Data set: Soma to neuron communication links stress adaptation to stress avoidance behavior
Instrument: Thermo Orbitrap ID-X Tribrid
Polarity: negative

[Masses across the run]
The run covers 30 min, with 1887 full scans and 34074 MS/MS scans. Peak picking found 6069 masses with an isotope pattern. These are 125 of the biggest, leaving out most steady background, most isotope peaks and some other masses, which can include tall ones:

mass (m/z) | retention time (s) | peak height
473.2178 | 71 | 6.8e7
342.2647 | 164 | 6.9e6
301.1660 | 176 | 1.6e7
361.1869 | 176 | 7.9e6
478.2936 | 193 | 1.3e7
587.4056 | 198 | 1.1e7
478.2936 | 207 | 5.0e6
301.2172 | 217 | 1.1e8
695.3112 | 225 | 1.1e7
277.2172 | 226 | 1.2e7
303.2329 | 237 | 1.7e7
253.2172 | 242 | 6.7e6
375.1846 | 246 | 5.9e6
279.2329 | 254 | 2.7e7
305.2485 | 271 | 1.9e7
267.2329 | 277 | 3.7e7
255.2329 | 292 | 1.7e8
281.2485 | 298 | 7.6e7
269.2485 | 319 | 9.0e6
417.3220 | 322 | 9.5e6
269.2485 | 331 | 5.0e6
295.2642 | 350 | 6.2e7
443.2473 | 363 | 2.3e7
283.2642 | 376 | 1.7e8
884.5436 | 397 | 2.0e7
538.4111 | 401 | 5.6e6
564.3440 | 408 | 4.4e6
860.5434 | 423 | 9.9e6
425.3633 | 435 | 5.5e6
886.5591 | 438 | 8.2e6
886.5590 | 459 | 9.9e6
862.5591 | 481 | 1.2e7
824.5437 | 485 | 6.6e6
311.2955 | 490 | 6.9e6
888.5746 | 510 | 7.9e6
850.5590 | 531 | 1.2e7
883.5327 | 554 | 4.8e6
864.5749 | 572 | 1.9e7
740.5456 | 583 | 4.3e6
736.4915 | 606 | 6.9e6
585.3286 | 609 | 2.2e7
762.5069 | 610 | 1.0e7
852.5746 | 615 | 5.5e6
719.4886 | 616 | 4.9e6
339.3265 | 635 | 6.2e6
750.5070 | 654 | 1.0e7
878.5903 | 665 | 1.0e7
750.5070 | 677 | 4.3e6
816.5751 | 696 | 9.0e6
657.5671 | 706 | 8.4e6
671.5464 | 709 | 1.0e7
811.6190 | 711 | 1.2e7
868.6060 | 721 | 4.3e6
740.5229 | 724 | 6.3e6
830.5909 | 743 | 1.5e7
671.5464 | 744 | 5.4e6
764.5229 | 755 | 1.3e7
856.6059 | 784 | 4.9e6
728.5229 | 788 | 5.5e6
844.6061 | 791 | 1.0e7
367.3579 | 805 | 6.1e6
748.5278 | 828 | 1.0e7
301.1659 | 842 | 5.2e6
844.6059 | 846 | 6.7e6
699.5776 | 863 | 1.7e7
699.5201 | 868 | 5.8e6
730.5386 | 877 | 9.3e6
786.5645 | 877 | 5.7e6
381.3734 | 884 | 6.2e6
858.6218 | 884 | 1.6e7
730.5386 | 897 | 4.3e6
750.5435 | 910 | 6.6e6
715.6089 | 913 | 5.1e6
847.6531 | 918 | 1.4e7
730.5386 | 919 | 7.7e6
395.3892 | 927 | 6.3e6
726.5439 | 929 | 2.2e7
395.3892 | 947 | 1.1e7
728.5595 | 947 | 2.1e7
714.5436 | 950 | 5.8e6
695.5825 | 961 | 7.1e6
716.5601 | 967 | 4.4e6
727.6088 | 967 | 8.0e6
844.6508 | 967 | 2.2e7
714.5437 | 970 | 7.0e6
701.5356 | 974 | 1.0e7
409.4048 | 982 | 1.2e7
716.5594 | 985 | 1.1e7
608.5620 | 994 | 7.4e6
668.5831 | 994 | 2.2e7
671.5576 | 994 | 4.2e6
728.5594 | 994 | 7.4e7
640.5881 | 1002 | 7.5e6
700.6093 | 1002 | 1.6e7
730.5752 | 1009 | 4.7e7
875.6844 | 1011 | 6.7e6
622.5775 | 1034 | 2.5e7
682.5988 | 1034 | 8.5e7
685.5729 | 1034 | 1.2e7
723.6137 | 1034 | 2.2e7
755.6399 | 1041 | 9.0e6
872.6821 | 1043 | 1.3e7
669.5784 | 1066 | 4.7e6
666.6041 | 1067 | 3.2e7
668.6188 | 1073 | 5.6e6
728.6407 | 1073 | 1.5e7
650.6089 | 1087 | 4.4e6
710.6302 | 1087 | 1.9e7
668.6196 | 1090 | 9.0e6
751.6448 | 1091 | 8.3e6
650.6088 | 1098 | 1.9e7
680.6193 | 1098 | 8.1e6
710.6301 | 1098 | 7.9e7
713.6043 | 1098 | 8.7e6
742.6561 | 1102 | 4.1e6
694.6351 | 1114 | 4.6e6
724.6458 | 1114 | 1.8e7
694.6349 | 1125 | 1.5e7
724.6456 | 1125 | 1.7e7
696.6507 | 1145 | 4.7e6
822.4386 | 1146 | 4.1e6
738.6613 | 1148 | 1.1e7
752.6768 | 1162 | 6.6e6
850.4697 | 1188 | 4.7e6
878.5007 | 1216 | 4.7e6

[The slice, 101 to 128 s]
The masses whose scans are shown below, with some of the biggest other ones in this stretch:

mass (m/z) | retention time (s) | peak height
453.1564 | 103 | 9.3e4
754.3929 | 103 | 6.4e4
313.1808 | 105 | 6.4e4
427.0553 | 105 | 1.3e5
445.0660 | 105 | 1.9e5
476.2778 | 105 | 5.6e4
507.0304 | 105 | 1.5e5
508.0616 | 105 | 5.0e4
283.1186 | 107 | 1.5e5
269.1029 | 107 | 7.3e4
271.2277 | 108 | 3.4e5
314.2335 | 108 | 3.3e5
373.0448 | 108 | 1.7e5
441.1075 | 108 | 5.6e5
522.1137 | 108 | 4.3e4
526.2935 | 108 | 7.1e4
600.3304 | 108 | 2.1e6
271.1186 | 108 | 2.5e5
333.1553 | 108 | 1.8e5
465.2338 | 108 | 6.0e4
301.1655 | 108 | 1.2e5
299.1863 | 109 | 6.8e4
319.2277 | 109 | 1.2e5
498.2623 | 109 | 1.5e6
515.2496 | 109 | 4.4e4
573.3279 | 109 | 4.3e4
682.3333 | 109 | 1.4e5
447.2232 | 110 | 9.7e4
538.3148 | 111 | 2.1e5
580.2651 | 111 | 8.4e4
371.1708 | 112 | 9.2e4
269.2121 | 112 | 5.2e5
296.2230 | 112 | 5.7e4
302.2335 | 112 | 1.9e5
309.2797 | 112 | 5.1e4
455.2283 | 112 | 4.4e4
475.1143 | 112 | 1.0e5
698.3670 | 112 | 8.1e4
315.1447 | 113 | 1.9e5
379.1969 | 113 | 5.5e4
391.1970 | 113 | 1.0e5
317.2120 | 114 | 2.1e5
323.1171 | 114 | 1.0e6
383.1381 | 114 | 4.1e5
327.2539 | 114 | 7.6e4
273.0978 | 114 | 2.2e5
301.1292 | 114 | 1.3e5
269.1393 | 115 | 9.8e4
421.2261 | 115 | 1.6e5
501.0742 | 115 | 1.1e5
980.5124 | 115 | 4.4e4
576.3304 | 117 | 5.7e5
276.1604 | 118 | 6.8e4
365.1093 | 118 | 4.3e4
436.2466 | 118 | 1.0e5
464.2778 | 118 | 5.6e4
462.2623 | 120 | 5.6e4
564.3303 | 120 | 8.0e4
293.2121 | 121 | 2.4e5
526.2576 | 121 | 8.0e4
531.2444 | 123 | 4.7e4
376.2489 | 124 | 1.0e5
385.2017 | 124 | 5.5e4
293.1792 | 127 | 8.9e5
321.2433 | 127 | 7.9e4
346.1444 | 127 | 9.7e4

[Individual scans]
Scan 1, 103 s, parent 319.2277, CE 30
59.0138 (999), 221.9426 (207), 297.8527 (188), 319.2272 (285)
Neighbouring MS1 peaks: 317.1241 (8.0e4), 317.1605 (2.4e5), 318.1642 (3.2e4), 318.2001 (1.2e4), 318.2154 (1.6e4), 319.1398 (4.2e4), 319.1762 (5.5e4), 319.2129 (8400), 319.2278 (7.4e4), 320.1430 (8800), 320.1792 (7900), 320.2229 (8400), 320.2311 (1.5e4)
Likely formula C20H32O3 ([M-H]-, ion C20H31O3-). The spectrum may be mixed.
Peaks:
- 319.2272: C20H31O3- precursor
- 59.0138: C2H3O2-

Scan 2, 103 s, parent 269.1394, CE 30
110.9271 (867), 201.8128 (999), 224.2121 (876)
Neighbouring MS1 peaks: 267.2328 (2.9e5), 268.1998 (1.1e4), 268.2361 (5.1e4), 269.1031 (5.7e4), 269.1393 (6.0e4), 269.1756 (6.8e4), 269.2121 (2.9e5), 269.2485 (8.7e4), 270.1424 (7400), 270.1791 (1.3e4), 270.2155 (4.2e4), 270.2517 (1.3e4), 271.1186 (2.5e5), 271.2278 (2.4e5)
Tentative composition C14H21O5-. This scan alone may not settle the call. The spectrum may be mixed.

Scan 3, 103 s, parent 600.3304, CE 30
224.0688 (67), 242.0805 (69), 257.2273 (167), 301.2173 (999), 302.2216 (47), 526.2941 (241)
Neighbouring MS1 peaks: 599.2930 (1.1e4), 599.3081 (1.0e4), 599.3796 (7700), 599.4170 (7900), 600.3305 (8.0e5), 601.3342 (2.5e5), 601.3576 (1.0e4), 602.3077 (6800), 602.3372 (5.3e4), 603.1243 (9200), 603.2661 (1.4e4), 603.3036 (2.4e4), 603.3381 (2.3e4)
A weak lead: LPC 20:5, C28H48NO7P, [M+CH3COO]-.
Peaks:
- 526.2941: C27H45NO7P- loss of C3H6O2
- 301.2173: C20H29O2-
- 257.2273: C19H29-
- 242.0805: C7H17NO6P-
- 224.0688: C7H15NO5P-

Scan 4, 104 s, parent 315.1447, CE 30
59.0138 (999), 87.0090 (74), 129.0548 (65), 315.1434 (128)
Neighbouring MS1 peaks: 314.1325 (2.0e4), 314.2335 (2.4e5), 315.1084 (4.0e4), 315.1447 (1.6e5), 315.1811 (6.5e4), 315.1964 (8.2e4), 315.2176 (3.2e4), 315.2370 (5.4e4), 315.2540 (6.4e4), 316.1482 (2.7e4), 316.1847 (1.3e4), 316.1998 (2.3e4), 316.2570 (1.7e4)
Tentative composition C15H23O7-. The spectrum may be mixed.
Peaks:
- 315.1434: C15H23O7- precursor
- 129.0548: C6H9O3- loss of C9H14O4
- 87.0090: C3H3O3-
- 59.0138: C2H3O2-

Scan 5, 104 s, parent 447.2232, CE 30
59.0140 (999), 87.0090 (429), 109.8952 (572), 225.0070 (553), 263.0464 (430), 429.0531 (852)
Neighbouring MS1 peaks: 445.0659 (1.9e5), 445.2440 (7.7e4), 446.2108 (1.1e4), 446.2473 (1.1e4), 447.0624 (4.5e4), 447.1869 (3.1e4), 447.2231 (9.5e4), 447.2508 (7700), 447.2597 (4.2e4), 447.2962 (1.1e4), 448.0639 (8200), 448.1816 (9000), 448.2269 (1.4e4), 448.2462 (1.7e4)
Tentative composition C21H35O10-. Some main peaks are unassigned, so the spectrum may be mixed. The spectrum may be mixed.

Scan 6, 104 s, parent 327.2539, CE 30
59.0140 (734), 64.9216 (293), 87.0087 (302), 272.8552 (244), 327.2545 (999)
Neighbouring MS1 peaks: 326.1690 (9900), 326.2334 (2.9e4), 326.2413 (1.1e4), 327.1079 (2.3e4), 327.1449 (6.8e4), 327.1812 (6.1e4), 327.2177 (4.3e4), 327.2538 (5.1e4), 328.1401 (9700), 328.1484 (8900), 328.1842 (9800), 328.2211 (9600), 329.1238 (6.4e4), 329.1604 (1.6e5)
Tentative composition C19H35O4-. The spectrum may be mixed.
Peaks:
- 327.2545: C19H35O4- precursor
- 87.0087: C3H3O3-
- 59.0140: C2H3O2-

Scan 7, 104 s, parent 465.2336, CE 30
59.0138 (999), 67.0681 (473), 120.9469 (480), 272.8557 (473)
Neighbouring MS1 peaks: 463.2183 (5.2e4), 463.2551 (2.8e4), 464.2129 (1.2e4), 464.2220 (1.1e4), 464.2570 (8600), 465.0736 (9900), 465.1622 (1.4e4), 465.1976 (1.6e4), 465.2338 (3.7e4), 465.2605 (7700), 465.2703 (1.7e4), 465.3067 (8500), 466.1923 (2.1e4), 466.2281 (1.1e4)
Composition C21H37O11-; not identified further. Another ion of the same compound would help confirm this. Some main peaks are unassigned, so the spectrum may be mixed. The spectrum may be mixed.

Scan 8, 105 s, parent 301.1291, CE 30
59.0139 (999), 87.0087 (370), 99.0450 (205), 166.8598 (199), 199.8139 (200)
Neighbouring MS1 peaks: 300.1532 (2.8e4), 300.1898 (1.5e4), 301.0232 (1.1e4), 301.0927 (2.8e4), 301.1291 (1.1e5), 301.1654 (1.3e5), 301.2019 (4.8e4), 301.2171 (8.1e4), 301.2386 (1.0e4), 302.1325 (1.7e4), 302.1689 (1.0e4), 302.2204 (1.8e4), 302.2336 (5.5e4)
Tentative composition C14H21O7-. The spectrum may be mixed.
Peaks:
- 99.0450: C5H7O2-
- 87.0087: C3H3O3-
- 59.0139: C2H3O2-

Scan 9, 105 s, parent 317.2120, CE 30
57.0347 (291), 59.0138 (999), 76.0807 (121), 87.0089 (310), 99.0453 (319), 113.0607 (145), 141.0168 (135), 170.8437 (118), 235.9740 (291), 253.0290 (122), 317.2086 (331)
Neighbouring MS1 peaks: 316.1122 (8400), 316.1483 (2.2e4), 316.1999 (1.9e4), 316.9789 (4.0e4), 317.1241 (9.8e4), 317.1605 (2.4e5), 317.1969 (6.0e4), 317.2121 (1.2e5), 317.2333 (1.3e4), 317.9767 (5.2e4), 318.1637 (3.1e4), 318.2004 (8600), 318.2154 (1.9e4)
Tentative composition C20H29O3-. The spectrum may be mixed.
Peaks:
- 317.2086: C20H29O3- precursor
- 113.0607: C6H9O2-
- 99.0453: C5H7O2-
- 87.0089: C3H3O3-
- 59.0138: C2H3O2-
- 57.0347: C3H5O-

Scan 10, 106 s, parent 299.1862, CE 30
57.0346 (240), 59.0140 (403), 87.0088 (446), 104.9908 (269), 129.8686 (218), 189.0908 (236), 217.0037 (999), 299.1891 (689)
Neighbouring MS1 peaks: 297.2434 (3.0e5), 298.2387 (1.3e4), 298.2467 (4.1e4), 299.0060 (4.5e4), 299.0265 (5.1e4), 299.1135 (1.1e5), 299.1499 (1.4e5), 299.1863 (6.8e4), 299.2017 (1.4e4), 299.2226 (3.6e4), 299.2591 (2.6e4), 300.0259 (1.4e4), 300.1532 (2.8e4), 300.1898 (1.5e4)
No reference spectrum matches. Formula: undetermined. The spectrum may be mixed.

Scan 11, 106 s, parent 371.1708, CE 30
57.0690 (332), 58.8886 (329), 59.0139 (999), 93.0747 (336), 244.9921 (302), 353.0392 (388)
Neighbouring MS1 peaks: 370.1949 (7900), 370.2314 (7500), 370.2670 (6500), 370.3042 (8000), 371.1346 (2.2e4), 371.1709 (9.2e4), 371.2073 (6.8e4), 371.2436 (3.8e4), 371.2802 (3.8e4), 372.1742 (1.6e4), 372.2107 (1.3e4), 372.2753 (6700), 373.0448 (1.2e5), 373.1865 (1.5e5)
Tentative composition C18H27O8-. This scan alone may not settle the call. Some main peaks are unassigned, so the spectrum may be mixed. The spectrum may be mixed.

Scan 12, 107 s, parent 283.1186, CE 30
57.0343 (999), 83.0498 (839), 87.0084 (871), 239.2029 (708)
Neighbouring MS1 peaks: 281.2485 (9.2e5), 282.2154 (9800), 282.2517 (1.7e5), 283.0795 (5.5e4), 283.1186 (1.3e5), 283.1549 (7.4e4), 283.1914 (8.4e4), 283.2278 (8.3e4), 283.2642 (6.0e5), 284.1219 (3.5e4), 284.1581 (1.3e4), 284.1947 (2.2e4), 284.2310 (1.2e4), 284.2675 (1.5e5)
Tentative composition C14H19O6-. The spectrum may be mixed.
Peaks:
- 87.0084: C3H3O3- loss of C11H16O3
- 83.0498: C5H7O-
- 57.0343: C3H5O-
Candidates for C14H20O6 [M-H]-, with the chance of each:
- Citrinoviric acid, CC=CCCC(=O)CCC1(C)OC(C)(C(=O)O)OC1=O 0.18
- none of these 0.82

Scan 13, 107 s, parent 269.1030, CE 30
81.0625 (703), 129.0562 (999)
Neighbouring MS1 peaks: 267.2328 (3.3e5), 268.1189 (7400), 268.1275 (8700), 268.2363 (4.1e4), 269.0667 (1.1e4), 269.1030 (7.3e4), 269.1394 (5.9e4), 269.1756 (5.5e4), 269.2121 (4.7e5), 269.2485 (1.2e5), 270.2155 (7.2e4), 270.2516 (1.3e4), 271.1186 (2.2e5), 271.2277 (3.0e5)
Tentative composition C13H17O6-. Another ion of the same compound would help confirm this. The spectrum may be mixed.
Peaks:
- 129.0562: C6H9O3- loss of C7H8O3

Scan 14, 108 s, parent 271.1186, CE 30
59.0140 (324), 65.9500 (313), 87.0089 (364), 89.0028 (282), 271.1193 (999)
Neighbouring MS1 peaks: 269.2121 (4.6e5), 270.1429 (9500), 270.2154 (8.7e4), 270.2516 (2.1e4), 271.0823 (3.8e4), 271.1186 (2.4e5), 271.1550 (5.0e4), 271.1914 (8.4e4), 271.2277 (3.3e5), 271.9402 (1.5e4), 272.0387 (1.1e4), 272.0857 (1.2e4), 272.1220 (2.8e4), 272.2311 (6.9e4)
Tentative composition C13H19O6-. The spectrum may be mixed.
Peaks:
- 271.1193: C13H19O6- precursor
- 87.0089: C3H3O3- loss of C10H16O3
- 59.0140: C2H3O2-

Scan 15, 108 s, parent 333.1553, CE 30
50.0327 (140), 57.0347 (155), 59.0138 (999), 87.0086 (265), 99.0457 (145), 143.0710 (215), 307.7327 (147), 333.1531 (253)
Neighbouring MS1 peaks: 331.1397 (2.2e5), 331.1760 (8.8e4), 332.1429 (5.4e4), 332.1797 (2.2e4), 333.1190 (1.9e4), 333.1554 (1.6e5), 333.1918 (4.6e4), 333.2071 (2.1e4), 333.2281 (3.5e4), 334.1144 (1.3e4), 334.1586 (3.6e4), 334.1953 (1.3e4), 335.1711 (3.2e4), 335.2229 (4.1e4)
Composition C15H25O8-; not identified further. This scan alone may not settle the call.
Peaks:
- 333.1531: C15H25O8- precursor
- 143.0710: C7H11O3- loss of C8H14O5
- 99.0457: C5H7O2-
- 87.0086: C3H3O3-
- 59.0138: C2H3O2-
- 57.0347: C3H5O-

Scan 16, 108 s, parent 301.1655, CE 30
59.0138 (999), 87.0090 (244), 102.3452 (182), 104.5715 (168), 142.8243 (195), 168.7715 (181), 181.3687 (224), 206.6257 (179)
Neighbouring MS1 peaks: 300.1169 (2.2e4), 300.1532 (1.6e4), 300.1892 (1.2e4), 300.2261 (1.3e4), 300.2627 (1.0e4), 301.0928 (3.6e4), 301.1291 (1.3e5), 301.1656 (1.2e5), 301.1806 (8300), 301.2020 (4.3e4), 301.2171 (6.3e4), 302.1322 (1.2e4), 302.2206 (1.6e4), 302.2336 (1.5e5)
Composition C15H25O6-; not identified further. The spectrum may be mixed.
Peaks:
- 87.0090: C3H3O3-
- 59.0138: C2H3O2-

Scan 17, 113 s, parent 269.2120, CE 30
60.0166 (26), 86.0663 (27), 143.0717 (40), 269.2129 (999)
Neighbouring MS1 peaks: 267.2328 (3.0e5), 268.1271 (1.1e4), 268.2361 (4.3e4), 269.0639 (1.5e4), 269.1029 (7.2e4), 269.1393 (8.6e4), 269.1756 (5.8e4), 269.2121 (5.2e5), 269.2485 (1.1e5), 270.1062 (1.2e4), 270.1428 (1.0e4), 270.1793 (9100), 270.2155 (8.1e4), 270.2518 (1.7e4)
Tentative composition C16H29O3-.

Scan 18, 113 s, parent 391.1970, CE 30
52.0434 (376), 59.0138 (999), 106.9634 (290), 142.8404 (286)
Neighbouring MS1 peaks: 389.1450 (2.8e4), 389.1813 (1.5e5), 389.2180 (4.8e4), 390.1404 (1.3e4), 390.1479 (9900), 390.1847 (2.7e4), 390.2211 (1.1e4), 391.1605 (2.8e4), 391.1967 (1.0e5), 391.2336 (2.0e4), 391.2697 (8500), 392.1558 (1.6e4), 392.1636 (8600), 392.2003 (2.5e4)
Tentative composition C18H31O9-. This scan alone may not settle the call.
Peaks:
- 59.0138: C2H3O2-

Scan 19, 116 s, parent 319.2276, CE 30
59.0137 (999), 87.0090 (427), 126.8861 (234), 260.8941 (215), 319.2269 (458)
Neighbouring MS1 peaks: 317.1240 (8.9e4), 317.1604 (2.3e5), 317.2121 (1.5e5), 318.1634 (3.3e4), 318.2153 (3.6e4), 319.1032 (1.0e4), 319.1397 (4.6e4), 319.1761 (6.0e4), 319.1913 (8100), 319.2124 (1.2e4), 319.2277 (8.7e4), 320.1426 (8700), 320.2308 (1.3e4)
Composition C20H31O3-; not identified further.
Peaks:
- 319.2269: C20H31O3- precursor
- 87.0090: C3H3O3-
- 59.0137: C2H3O2-

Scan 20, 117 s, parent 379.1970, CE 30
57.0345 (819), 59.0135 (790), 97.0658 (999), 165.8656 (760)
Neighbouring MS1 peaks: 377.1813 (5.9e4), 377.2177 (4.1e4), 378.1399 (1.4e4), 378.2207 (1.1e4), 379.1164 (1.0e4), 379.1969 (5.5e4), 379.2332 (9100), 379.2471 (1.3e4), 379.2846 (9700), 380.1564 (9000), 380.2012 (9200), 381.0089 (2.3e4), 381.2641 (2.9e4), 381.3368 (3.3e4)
Composition C17H31O9-; not identified further.
Peaks:
- 97.0658: C6H9O-
- 59.0135: C2H3O2-
- 57.0345: C3H5O-

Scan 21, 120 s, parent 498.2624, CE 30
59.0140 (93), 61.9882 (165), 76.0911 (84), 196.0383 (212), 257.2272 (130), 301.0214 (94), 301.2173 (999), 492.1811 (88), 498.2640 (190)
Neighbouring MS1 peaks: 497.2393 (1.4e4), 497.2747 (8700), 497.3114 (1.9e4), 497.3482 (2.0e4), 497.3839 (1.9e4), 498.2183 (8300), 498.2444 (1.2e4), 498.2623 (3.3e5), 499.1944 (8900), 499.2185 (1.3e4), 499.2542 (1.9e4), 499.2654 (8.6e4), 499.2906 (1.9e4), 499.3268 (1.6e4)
[M-H]- of LPE 20:5, C25H42NO7P (rule-based lipid annotation).
Peaks:
- 498.2640: C25H41NO7P- precursor
- 301.2173: C20H29O2- loss of C5H12NO5P
- 257.2272: C19H29-
- 196.0383: C5H11NO5P-
- 59.0140: C2H3O2-

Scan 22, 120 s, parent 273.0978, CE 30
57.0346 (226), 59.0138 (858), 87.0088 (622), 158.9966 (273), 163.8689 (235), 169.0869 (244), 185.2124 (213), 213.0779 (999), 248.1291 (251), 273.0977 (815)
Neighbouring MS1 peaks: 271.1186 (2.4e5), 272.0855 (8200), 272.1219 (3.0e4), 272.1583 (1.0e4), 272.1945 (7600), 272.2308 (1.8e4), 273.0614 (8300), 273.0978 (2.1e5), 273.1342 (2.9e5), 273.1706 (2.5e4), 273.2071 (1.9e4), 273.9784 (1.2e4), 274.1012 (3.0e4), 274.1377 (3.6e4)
Composition C12H17O7-; not identified further. This scan alone may not settle the call. The spectrum may be mixed.

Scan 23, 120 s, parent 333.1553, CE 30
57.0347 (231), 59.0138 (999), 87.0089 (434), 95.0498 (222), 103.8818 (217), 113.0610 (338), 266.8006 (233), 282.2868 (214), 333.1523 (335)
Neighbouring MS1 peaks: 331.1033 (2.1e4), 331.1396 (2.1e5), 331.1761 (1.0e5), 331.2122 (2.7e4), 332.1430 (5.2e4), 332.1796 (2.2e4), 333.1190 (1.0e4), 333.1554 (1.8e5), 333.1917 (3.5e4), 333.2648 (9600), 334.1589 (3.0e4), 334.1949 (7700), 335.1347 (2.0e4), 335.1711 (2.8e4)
Composition C15H25O8-; not identified further.
Peaks:
- 333.1523: C15H25O8- precursor
- 113.0610: C6H9O2-
- 95.0498: C6H7O-
- 87.0089: C3H3O3-
- 59.0138: C2H3O2-
- 57.0347: C3H5O-

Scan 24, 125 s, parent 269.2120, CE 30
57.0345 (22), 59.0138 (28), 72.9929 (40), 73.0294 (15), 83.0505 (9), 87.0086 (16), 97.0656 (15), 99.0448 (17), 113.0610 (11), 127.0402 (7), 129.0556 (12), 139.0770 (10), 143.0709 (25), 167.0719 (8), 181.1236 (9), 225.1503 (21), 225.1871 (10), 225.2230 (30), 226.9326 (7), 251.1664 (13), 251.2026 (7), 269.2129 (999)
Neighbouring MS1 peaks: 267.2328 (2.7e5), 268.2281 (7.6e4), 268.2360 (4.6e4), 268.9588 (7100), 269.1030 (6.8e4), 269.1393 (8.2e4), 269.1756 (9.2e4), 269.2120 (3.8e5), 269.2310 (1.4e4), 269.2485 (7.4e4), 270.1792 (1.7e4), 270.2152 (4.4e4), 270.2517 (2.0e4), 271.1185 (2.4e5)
Likely formula C16H30O3 ([M-H]-, ion C16H29O3-).
Peaks:
- 269.2129: C16H29O3- precursor
- 251.2026: C16H27O2- loss of H2O
- 225.2230: C15H29O- loss of CO2
- 225.1503: C13H21O3- loss of C3H8
- 181.1236: C11H17O2- loss of C5H12O
- 143.0709: C7H11O3- loss of C9H18
- 139.0770: C8H11O2- loss of C8H18O
- 129.0556: C6H9O3- loss of C10H20
- 127.0402: C6H7O3- loss of C10H22
- 113.0610: C6H9O2- loss of C10H20O
- 99.0448: C5H7O2- loss of C11H22O
- 97.0656: C6H9O- loss of C10H20O2
- 87.0086: C3H3O3- loss of C13H26
- 83.0505: C5H7O- loss of C11H22O2
- 73.0294: C3H5O2- loss of C13H24O
- 72.9929: C2HO3- loss of C14H28
- 59.0138: C2H3O2-
- 57.0345: C3H5O-

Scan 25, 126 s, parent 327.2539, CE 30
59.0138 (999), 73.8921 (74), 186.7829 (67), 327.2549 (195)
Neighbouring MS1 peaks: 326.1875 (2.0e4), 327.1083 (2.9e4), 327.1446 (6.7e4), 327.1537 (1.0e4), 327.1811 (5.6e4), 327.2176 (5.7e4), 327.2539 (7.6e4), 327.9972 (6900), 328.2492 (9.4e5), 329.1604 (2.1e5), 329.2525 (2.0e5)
Composition C19H35O4-; not identified further.
Peaks:
- 327.2549: C19H35O4- precursor
- 59.0138: C2H3O2-

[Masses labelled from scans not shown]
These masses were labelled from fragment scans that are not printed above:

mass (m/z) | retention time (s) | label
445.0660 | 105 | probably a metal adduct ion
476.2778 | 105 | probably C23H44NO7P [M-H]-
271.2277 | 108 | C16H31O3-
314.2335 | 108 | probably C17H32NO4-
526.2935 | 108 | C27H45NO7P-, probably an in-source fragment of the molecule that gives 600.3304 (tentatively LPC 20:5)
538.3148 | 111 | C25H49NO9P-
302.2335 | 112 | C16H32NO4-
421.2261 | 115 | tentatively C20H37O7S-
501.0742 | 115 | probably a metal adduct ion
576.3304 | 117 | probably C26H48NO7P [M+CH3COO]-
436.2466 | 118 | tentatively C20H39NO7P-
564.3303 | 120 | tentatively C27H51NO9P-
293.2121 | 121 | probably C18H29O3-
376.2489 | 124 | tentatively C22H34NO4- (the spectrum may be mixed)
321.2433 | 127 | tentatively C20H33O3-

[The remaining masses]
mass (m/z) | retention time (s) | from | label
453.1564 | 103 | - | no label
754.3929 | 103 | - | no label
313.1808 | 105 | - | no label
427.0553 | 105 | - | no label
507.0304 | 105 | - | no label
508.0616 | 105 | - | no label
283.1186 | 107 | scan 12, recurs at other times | tentatively C14H19O6- (the spectrum may be mixed) (perhaps background, or a peak's tail)
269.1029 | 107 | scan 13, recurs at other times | tentatively C13H17O6- (the spectrum may be mixed) (perhaps background, or a peak's tail)
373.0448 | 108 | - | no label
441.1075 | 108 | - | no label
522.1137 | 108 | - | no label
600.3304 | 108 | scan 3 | tentatively LPC 20:5, C28H48NO7P [M+CH3COO]-
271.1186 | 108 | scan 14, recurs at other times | tentatively C13H19O6- (the spectrum may be mixed) (perhaps background, or a peak's tail)
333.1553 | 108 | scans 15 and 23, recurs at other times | probably C15H25O8- (perhaps background, or a peak's tail)
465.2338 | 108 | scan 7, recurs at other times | probably C21H37O11- (the spectrum may be mixed) (perhaps background, or a peak's tail)
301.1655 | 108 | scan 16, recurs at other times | C15H25O6- (the spectrum may be mixed) (perhaps background, or a peak's tail)
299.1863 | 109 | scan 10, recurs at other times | no label (perhaps background, or a peak's tail)
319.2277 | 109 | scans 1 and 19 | probably C20H32O3 [M-H]- (the spectrum may be mixed)
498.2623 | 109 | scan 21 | LPE 20:5, C25H42NO7P [M-H]-
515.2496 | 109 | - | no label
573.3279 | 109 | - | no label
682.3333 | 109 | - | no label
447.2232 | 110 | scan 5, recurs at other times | tentatively C21H35O10- (the spectrum may be mixed) (perhaps background, or a peak's tail)
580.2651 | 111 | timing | probably [M-H+CH3COONa]- of the molecule that gives 498.2623 (LPE 20:5)
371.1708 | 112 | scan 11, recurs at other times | tentatively C18H27O8- (the spectrum may be mixed) (perhaps background, or a peak's tail)
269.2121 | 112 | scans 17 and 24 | probably C16H30O3 [M-H]-
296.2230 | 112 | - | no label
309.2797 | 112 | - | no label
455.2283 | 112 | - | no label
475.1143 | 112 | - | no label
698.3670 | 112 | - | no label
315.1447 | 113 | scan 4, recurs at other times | tentatively C15H23O7- (the spectrum may be mixed) (perhaps background, or a peak's tail)
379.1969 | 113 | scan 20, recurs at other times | C17H31O9- (perhaps background, or a peak's tail)
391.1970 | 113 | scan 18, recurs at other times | tentatively C18H31O9- (perhaps background, or a peak's tail)
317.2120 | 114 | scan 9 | tentatively C20H29O3- (the spectrum may be mixed)
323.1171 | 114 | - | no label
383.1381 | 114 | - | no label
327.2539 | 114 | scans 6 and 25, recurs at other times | tentatively C19H35O4- (the spectrum may be mixed) (perhaps background, or a peak's tail)
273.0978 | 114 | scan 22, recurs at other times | probably C12H17O7- (the spectrum may be mixed) (perhaps background, or a peak's tail)
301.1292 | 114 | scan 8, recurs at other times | tentatively C14H21O7- (the spectrum may be mixed) (perhaps background, or a peak's tail)
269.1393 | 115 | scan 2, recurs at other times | tentatively C14H21O5- (the spectrum may be mixed) (perhaps background, or a peak's tail)
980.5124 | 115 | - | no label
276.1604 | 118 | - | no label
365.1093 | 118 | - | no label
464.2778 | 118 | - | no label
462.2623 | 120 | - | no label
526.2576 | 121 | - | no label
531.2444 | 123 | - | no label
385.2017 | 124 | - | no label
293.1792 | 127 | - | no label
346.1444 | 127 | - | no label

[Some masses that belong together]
- At 108 s, 2 masses probably come from one molecule, tentatively LPC 20:5 (C28H48NO7P): 600.3304 [M+CH3COO]- and 526.2935 fragment.
- At 109 s, 2 masses probably come from one molecule, LPE 20:5 (C25H42NO7P): 498.2623 [M-H]- and 580.2651 [M-H+CH3COONa]-.